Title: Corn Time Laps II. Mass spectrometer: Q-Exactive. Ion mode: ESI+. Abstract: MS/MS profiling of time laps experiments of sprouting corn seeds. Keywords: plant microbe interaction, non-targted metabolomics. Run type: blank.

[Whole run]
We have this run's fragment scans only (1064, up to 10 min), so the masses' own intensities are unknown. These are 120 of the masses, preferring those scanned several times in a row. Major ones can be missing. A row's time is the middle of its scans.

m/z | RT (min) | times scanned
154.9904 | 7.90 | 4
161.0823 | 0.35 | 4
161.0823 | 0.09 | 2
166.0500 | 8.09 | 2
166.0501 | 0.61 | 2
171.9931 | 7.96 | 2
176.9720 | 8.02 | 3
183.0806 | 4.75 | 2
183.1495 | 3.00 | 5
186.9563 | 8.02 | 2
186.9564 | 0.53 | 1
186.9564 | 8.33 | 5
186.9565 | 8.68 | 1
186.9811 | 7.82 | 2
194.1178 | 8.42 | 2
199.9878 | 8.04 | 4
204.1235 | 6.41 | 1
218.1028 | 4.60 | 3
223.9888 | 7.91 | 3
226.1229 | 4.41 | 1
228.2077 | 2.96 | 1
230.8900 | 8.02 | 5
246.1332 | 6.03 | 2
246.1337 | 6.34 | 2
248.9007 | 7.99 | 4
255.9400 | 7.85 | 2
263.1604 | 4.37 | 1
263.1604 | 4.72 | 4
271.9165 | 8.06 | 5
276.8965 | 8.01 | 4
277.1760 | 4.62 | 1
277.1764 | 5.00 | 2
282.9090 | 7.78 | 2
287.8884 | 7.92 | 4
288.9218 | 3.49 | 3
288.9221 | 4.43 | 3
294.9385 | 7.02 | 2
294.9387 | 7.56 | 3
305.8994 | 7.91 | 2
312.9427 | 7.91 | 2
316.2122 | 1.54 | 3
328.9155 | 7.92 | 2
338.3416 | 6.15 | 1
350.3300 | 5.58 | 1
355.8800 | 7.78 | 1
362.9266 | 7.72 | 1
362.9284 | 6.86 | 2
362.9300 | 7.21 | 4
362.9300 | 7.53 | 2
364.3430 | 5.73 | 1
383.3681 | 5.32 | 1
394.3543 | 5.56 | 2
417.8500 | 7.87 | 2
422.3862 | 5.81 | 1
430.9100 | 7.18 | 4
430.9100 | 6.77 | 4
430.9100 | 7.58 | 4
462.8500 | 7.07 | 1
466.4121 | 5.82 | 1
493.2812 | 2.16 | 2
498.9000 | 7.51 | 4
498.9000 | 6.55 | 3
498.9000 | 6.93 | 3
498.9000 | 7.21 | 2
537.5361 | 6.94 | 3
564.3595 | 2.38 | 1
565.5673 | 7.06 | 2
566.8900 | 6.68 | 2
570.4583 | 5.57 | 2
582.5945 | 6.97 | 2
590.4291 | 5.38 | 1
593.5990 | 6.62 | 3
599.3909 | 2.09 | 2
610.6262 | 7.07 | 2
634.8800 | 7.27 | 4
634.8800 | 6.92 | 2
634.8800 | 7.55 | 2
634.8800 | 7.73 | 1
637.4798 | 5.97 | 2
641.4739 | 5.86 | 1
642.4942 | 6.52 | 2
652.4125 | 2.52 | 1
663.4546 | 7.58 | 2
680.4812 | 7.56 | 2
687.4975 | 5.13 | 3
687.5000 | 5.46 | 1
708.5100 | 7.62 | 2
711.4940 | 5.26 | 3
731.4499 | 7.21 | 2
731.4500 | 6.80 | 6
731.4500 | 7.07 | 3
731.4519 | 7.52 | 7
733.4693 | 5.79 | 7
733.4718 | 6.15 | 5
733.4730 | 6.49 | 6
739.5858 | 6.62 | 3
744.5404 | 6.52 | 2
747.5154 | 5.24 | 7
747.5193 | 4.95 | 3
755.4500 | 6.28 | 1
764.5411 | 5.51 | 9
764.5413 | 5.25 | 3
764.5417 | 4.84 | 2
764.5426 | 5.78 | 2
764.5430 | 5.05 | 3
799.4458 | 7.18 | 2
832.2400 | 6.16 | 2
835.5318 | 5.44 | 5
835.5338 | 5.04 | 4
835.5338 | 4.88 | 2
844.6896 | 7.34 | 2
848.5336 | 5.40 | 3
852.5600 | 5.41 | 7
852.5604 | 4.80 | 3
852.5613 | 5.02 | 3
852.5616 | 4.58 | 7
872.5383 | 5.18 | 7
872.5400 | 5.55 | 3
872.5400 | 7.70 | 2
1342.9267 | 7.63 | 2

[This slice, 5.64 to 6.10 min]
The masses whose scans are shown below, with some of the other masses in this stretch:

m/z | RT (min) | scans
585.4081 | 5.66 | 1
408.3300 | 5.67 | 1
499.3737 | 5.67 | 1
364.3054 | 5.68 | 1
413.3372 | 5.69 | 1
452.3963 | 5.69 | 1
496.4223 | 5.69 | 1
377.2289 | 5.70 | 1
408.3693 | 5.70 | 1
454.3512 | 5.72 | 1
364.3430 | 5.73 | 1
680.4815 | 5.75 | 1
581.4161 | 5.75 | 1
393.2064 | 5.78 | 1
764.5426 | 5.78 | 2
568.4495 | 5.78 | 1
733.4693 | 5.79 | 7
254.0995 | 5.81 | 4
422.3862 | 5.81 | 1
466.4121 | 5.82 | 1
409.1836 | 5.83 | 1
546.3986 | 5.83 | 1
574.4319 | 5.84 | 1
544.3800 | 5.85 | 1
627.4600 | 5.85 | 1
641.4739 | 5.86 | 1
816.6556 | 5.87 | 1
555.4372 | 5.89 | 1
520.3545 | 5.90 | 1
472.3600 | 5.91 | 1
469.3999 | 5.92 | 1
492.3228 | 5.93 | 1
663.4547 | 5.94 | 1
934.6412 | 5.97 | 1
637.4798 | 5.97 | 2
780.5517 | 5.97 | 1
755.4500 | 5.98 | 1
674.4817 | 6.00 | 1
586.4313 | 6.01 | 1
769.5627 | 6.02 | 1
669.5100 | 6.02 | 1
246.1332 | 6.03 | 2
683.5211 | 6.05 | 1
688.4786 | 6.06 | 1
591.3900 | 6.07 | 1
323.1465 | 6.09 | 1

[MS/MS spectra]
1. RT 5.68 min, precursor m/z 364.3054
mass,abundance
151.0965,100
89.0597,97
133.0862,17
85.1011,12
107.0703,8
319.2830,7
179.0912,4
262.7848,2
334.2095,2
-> Tentatively 2-[2-(2-dodecoxyethoxy)ethoxy]ethyl formate, CCCCCCCCCCCCOCCOCCOCCOC=O or a related isomer (C19H38O5, [M+NH4]+).
Annotated peaks: m/z 85.1011 C6H13+; m/z 107.0703 C4H11O3+; m/z 151.0965 C6H15O4+; m/z 319.2830 C18H39O4+

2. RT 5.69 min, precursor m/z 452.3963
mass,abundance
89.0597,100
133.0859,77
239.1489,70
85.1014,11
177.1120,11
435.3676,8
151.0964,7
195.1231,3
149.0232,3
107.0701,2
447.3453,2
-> [M+NH4]+ of C24H50O6; probably CCCCCCCCCCCCCCOCCOCCOCCOCCOCCO or a near isomer.
Annotated peaks: m/z 85.1014 C6H13+; m/z 151.0964 C6H15O4+; m/z 239.1489 C10H23O6+; m/z 435.3676 C24H51O6+

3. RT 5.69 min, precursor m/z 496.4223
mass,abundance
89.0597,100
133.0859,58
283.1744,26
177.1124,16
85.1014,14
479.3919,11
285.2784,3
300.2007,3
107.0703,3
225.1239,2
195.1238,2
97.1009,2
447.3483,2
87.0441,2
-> Ion C26H58NO7+, likely [M+NH4]+ of C26H54O7; structure open.
Annotated peaks: m/z 85.1014 C6H13+; m/z 283.1744 C12H27O7+; m/z 479.3919 C26H55O7+

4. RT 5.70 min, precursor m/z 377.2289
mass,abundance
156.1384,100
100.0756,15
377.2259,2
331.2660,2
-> By mass alone: 156.1384 C9H18NO+. Candidate ion formulas, none certain: C17H33N2O7+, score 0.18.

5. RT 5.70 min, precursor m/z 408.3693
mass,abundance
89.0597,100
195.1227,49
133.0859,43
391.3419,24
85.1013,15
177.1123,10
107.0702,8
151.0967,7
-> Tentatively 2-[2-[2-(2-tetradecoxyethoxy)ethoxy]ethoxy]ethanol, CCCCCCCCCCCCCCOCCOCCOCCOCCO or a related isomer (C22H46O5, [M+NH4]+).
Annotated peaks: m/z 85.1013 C6H13+; m/z 107.0702 C4H11O3+; m/z 151.0967 C6H15O4+; m/z 195.1227 C8H19O5+; m/z 391.3419 C22H47O5+

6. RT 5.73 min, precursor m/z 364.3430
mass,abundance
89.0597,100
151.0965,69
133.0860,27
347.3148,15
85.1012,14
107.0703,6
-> Tentatively 2-[2-(2-tetradecoxyethoxy)ethoxy]ethanol, CCCCCCCCCCCCCCOCCOCCOCCO or a related isomer (C20H42O4, [M+NH4]+). Class: Organooxygen compounds.
Annotated peaks: m/z 85.1012 C6H13+; m/z 107.0703 C4H11O3+; m/z 151.0965 C6H15O4+; m/z 347.3148 C20H43O4+

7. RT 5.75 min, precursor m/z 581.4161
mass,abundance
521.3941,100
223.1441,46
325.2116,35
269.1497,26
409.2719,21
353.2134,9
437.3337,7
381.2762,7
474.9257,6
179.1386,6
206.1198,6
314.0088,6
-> Mass differences fit C2H4O2 to 521.3941. Candidate ion formulas, none certain: C32H57N2O7+, score 0.48.

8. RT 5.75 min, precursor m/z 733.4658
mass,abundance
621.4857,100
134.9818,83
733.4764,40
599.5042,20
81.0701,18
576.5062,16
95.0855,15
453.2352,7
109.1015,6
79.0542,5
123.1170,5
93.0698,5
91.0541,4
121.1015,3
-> By mass alone: 109.1015 C8H13+, 95.0855 C7H11+, 81.0701 C6H9+.

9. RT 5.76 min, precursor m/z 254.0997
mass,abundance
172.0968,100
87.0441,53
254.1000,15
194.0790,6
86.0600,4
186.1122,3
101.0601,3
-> [M+Na]+ of C10H17NO5; best candidate, uncertain: 2-[acetyl(2-acetyloxyethyl)amino]ethyl acetate, CC(=O)OCCN(CCOC(C)=O)C(C)=O.
Annotated peaks: m/z 87.0441 C4H7O2+; m/z 172.0968 C8H14NO3+; m/z 194.0790 C8H13NNaO3+; m/z 254.1000 precursor
Chance of each structure for C10H17NO5 [M+Na]+: 2-[acetyl(2-acetyloxyethyl)amino]ethyl acetate, CC(=O)OCCN(CCOC(C)=O)C(C)=O: 0.65; none of these: 0.35

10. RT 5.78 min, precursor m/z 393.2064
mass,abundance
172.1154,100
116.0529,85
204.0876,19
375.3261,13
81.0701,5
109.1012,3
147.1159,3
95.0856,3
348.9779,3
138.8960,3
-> Ion C18H37N2OS3+, likely [M+H]+ of C18H36N2OS3; structure open.
Annotated peaks: m/z 81.0701 C6H9+; m/z 116.0529 C5H10NS+; m/z 172.1154 C9H18NS+; m/z 204.0876 C9H18NS2+
Chance of each structure for C18H36N2OS3 [M+H]+: CCCCN(CCCC)C(=O)SSC(=S)N(CCCC)CCCC (in silico): 0.10; CCCCN(CCCC)C(=S)S(=O)C(=S)N(CCCC)CCCC (in silico): 0.05; none of these: 0.85

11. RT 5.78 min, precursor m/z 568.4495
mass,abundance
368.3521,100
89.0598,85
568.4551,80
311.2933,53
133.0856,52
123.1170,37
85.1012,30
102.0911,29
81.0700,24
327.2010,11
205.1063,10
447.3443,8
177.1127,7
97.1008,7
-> By mass alone: 123.1170 C9H15+, 97.1008 C7H13+, 89.0598 C4H9O2+, 85.1012 C6H13+, 81.0700 C6H9+.

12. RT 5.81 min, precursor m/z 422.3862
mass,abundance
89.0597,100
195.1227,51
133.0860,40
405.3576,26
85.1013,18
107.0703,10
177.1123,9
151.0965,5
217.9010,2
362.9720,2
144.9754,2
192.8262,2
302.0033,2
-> Tentatively 2-[2-[2-(2-pentadecoxyethoxy)ethoxy]ethoxy]ethanol, CCCCCCCCCCCCCCCOCCOCCOCCOCCO or a related isomer (C23H48O5, [M+NH4]+).
Annotated peaks: m/z 85.1013 C6H13+; m/z 107.0703 C4H11O3+; m/z 151.0965 C6H15O4+; m/z 195.1227 C8H19O5+; m/z 405.3576 C23H49O5+

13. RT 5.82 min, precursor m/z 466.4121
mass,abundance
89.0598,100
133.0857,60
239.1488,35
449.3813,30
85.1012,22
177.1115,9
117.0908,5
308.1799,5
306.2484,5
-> Tentatively CCCCCCCCCCCCCCCOCCOCCOCCOCCOCCO or a related isomer (C25H52O6, [M+NH4]+). Class: Organooxygen compounds.
Annotated peaks: m/z 85.1012 C6H13+; m/z 117.0908 C6H13O2+; m/z 239.1488 C10H23O6+

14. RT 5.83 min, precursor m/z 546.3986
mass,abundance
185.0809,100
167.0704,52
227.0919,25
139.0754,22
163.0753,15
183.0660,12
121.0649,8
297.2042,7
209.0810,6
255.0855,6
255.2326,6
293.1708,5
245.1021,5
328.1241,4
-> Best ion formula, uncertain: C27H57NNaO8+. Another ion of the same compound would help confirm this.
Annotated peaks: m/z 121.0649 C8H9O+; m/z 139.0754 C8H11O2+; m/z 163.0753 C10H11O2+; m/z 167.0704 C9H11O3+; m/z 183.0660 C9H11O4+; m/z 185.0809 C9H13O4+; m/z 209.0810 C11H13O4+; m/z 227.0919 C11H15O5+; m/z 245.1021 C11H17O6+; m/z 255.2326 C16H31O2+; m/z 297.2042 C15H30NaO4+

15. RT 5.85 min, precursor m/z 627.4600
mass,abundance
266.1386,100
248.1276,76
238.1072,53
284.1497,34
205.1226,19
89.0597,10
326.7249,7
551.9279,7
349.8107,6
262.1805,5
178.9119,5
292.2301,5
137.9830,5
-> Best ion formula, uncertain: C37H64NaO6+. Another ion of the same compound would help confirm this. Much of the strong signal is not assigned to this ion.

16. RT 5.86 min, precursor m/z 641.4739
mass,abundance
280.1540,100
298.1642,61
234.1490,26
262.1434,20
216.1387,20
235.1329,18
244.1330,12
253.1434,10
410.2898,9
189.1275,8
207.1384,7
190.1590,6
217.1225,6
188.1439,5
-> Best ion formula, uncertain: C35H65N2O8+.
Annotated peaks: m/z 188.1439 C13H18N+; m/z 189.1275 C13H17O+; m/z 190.1590 C13H20N+; m/z 207.1384 C13H19O2+; m/z 216.1387 C14H18NO+; m/z 217.1225 C14H17O2+; m/z 234.1490 C14H20NO2+; m/z 235.1329 C14H19O3+; m/z 244.1330 C15H18NO2+; m/z 253.1434 C14H21O4+; m/z 262.1434 C15H20NO3+; m/z 280.1540 C15H22NO4+; m/z 298.1642 C15H24NO5+; m/z 410.2898 C23H40NO5+

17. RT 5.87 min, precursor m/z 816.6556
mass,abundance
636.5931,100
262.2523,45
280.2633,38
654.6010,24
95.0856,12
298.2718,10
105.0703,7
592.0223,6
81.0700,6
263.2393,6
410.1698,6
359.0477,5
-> A weak lead: HexCer 40:1;O4, C46H89NO10, [M+H]+.
Annotated peaks: m/z 81.0700 C6H9+; m/z 95.0856 C7H11+; m/z 105.0703 C8H9+; m/z 262.2523 C18H32N+; m/z 280.2633 C18H34NO+; m/z 636.5931 C40H78NO4+; m/z 654.6010 C40H80NO5+

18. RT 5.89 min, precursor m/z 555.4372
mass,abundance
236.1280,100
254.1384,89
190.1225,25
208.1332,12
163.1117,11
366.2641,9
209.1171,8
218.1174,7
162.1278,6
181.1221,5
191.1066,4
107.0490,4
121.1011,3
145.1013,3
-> Best ion formula, uncertain: C31H59N2O6+.
Annotated peaks: m/z 162.1278 C11H16N+; m/z 163.1117 C11H15O+; m/z 181.1221 C11H17O2+; m/z 190.1225 C12H16NO+; m/z 191.1066 C12H15O2+; m/z 208.1332 C12H18NO2+; m/z 209.1171 C12H17O3+; m/z 218.1174 C13H16NO2+; m/z 236.1280 C13H18NO3+; m/z 254.1384 C13H20NO4+; m/z 366.2641 C21H36NO4+

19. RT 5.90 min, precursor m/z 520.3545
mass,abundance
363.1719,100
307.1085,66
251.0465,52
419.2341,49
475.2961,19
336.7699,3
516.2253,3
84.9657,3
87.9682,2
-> [M+NH4]+ of C30H47O4P; best candidate, uncertain: bis(2,4-ditert-butylphenyl) ethyl phosphate, CCOP(=O)(Oc1ccc(C(C)(C)C)cc1C(C)(C)C)Oc1ccc(C(C)(C)C)cc1C(C)(C)C.
Annotated peaks: m/z 251.0465 C12H12O4P+; m/z 307.1085 C16H20O4P+; m/z 363.1719 C20H28O4P+; m/z 419.2341 C24H36O4P+; m/z 475.2961 C28H44O4P+
Chance of each structure for C30H47O4P [M+NH4]+: bis(2,4-ditert-butylphenyl) ethyl phosphate, CCOP(=O)(Oc1ccc(C(C)(C)C)cc1C(C)(C)C)Oc1ccc(C(C)(C)C)cc1C(C)(C)C: 0.65; none of these: 0.35

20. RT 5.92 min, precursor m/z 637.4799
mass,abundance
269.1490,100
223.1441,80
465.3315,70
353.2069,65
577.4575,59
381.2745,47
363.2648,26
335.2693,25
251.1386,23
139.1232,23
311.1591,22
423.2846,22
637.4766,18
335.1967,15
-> Ion C36H65N2O7+, likely [M+H]+ of C36H64N2O7; structure open. Another ion of the same compound would help confirm this.
Annotated peaks: m/z 139.1232 C8H15N2+; m/z 223.1441 C12H19N2O2+; m/z 251.1386 C13H19N2O3+; m/z 269.1490 C13H21N2O4+; m/z 311.1591 C15H23N2O5+; m/z 335.1967 C18H27N2O4+; m/z 335.2693 C20H35N2O2+; m/z 353.2069 C18H29N2O5+; m/z 363.2648 C21H35N2O3+; m/z 381.2745 C21H37N2O4+; m/z 423.2846 C23H39N2O5+; m/z 465.3315 C26H45N2O5+; m/z 577.4575 C34H61N2O5+; m/z 637.4766 precursor

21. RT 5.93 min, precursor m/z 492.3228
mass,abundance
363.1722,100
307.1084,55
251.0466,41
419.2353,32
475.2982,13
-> [M+NH4]+ of C28H43O4P; best candidate, uncertain: bis(2,4-ditert-butylphenyl) hydrogen phosphate, CC(C)(C)c1ccc(OP(=O)(O)Oc2ccc(C(C)(C)C)cc2C(C)(C)C)c(C(C)(C)C)c1. Class: Organic phosphoric acids and derivatives.
Annotated peaks: m/z 251.0466 C12H12O4P+; m/z 307.1084 C16H20O4P+; m/z 363.1722 C20H28O4P+; m/z 419.2353 C24H36O4P+; m/z 475.2982 C28H44O4P+
Chance of each structure for C28H43O4P [M+NH4]+: bis(2,4-ditert-butylphenyl) hydrogen phosphate, CC(C)(C)c1ccc(OP(=O)(O)Oc2ccc(C(C)(C)C)cc2C(C)(C)C)c(C(C)(C)C)c1: 0.64; bis(2,6-ditert-butylphenyl) hydrogen phosphate, CC(C)(C)c1cccc(C(C)(C)C)c1OP(=O)(O)Oc1c(C(C)(C)C)cccc1C(C)(C)C: 0.04; bis(3,5-ditert-butylphenyl) hydrogen phosphate, CC(C)(C)c1cc(OP(=O)(O)Oc2cc(C(C)(C)C)cc(C(C)(C)C)c2)cc(C(C)(C)C)c1: 0.03; none of these: 0.29

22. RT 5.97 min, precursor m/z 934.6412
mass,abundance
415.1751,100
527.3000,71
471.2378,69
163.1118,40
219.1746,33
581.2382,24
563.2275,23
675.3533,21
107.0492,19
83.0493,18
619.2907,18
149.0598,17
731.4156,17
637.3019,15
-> [M+NH4]+ of C56H84O10, probably CC(C)(C)c1cc(CCC(=O)OCC(CO)(COC(=O)CCc2cc(C(C)(C)C)c(O)c(C(C)(C)C)c2)COC(=O)CCc2cc(C(C)(C)C)c(O)c(C(C)(C)C)c2)cc(C(C)(C)C)c1O.
Annotated peaks: m/z 83.0493 C5H7O+; m/z 107.0492 C7H7O+ hydroxybenzyl; m/z 149.0598 C9H9O2+; m/z 163.1118 C11H15O+; m/z 219.1746 C15H23O+ (*Cc1cc(C(C)(C)C)c(O)c(C(C)(C)C)c1); m/z 415.1751 C23H27O7+; m/z 471.2378 C27H35O7+; m/z 527.3000 C31H43O7+; m/z 581.2382 C32H37O10+; m/z 637.3019 C36H45O10+
Chance of each structure for C56H84O10 [M+NH4]+: CC(C)(C)c1cc(CCC(=O)OCC(CO)(COC(=O)CCc2cc(C(C)(C)C)c(O)c(C(C)(C)C)c2)COC(=O)CCc2cc(C(C)(C)C)c(O)c(C(C)(C)C)c2)cc(C(C)(C)C)c1O: 0.75; none of these: 0.25

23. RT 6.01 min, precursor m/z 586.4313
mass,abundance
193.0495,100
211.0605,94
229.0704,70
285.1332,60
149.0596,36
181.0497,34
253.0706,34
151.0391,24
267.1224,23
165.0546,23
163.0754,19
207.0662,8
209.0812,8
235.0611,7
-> Ion C32H60NO8+, likely [M+NH4]+ of C32H56O8; structure open.
Annotated peaks: m/z 149.0596 C9H9O2+; m/z 151.0391 C8H7O3+; m/z 163.0754 C10H11O2+; m/z 165.0546 C9H9O3+; m/z 181.0497 C9H9O4+; m/z 193.0495 C10H9O4+; m/z 207.0662 C11H11O4+; m/z 209.0812 C11H13O4+; m/z 211.0605 C10H11O5+; m/z 229.0704 C10H13O6+; m/z 235.0611 C12H11O5+; m/z 253.0706 C12H13O6+; m/z 267.1224 C14H19O5+; m/z 285.1332 C14H21O6+

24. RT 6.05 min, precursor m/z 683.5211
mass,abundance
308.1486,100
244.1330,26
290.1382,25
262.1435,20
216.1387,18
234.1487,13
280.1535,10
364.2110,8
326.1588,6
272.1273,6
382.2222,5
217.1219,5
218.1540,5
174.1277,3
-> Best ion formula, uncertain: C38H71N2O8+.
Annotated peaks: m/z 216.1387 C14H18NO+; m/z 217.1219 C14H17O2+; m/z 218.1540 C14H20NO+; m/z 234.1487 C14H20NO2+; m/z 244.1330 C15H18NO2+; m/z 262.1435 C15H20NO3+; m/z 272.1273 C16H18NO3+; m/z 280.1535 C15H22NO4+; m/z 290.1382 C16H20NO4+; m/z 308.1486 C16H22NO5+; m/z 326.1588 C16H24NO6+; m/z 364.2110 C20H30NO5+; m/z 382.2222 C20H32NO6+

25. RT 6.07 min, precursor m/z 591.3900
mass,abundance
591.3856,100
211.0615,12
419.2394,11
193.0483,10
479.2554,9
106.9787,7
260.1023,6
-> Best ion formula, uncertain: C32H56NaO8+. A better scan would help confirm this.

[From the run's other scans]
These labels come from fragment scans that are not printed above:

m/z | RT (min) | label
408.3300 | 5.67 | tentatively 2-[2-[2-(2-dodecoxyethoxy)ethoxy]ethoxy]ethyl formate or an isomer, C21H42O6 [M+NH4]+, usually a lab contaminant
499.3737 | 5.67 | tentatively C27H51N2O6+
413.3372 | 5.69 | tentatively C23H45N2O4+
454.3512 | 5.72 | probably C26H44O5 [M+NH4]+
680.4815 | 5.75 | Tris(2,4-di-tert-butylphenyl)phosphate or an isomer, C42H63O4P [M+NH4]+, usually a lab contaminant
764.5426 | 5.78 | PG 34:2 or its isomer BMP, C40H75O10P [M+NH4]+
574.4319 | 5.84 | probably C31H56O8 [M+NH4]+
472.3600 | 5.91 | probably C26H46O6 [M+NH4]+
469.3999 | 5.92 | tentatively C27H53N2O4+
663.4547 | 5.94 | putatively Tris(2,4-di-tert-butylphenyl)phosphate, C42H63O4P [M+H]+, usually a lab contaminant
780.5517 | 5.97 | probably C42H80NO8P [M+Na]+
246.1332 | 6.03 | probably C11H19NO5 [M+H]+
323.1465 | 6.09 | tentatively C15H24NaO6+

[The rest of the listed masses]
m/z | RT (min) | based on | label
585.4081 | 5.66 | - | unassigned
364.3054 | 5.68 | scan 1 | tentatively 2-[2-(2-dodecoxyethoxy)ethoxy]ethyl formate or an isomer, C19H38O5 [M+NH4]+, usually a lab contaminant
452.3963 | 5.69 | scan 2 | likely CCCCCCCCCCCCCCOCCOCCOCCOCCOCCO or an isomer, C24H50O6 [M+NH4]+, usually a lab contaminant
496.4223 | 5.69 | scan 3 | probably C26H54O7 [M+NH4]+
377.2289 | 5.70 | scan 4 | unassigned
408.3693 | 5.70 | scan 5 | tentatively 2-[2-[2-(2-tetradecoxyethoxy)ethoxy]ethoxy]ethanol or an isomer, C22H46O5 [M+NH4]+, usually a lab contaminant
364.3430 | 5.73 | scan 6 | tentatively 2-[2-(2-tetradecoxyethoxy)ethoxy]ethanol or an isomer, C20H42O4 [M+NH4]+, usually a lab contaminant
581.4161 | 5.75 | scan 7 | unassigned
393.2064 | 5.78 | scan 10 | probably C18H36N2OS3 [M+H]+
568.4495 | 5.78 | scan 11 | unassigned
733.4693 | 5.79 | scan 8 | unassigned
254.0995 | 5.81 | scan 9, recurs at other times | tentatively 2-[acetyl(2-acetyloxyethyl)amino]ethyl acetate, C10H17NO5 [M+Na]+, usually a lab contaminant (perhaps background, or a peak's tail)
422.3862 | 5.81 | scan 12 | tentatively 2-[2-[2-(2-pentadecoxyethoxy)ethoxy]ethoxy]ethanol or an isomer, C23H48O5 [M+NH4]+, usually a lab contaminant
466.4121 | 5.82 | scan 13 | tentatively CCCCCCCCCCCCCCCOCCOCCOCCOCCOCCO or an isomer, C25H52O6 [M+NH4]+, usually a lab contaminant
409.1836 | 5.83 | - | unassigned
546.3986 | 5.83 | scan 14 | tentatively C27H57NNaO8+
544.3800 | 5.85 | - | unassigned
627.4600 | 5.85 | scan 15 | tentatively C37H64NaO6+ (the spectrum may be mixed)
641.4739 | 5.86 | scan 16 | tentatively C35H65N2O8+
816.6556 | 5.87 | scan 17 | tentatively HexCer 40:1;O4, C46H89NO10 [M+H]+
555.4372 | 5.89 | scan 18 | tentatively C31H59N2O6+
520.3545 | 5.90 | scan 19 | tentatively bis(2,4-ditert-butylphenyl) ethyl phosphate, C30H47O4P [M+NH4]+, usually a lab contaminant
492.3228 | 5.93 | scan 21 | tentatively bis(2,4-ditert-butylphenyl) hydrogen phosphate, C28H43O4P [M+NH4]+, usually a lab contaminant
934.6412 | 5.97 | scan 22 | likely CC(C)(C)c1cc(CCC(=O)OCC(CO)(COC(=O)CCc2cc(C(C)(C)C)c(O)c(C(C)(C)C)c2)COC(=O)CCc2cc(C(C)(C)C)c(O)c(C(C)(C)C)c2)cc(C(C)(C)C)c1O, C56H84O10 [M+NH4]+, usually a lab contaminant
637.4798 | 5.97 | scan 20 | probably C36H64N2O7 [M+H]+
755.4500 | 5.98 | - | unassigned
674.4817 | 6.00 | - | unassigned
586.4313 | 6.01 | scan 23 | probably C32H56O8 [M+NH4]+
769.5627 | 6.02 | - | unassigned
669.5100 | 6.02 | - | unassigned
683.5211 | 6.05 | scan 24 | tentatively C38H71N2O8+
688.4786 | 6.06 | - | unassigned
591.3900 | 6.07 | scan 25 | tentatively C32H56NaO8+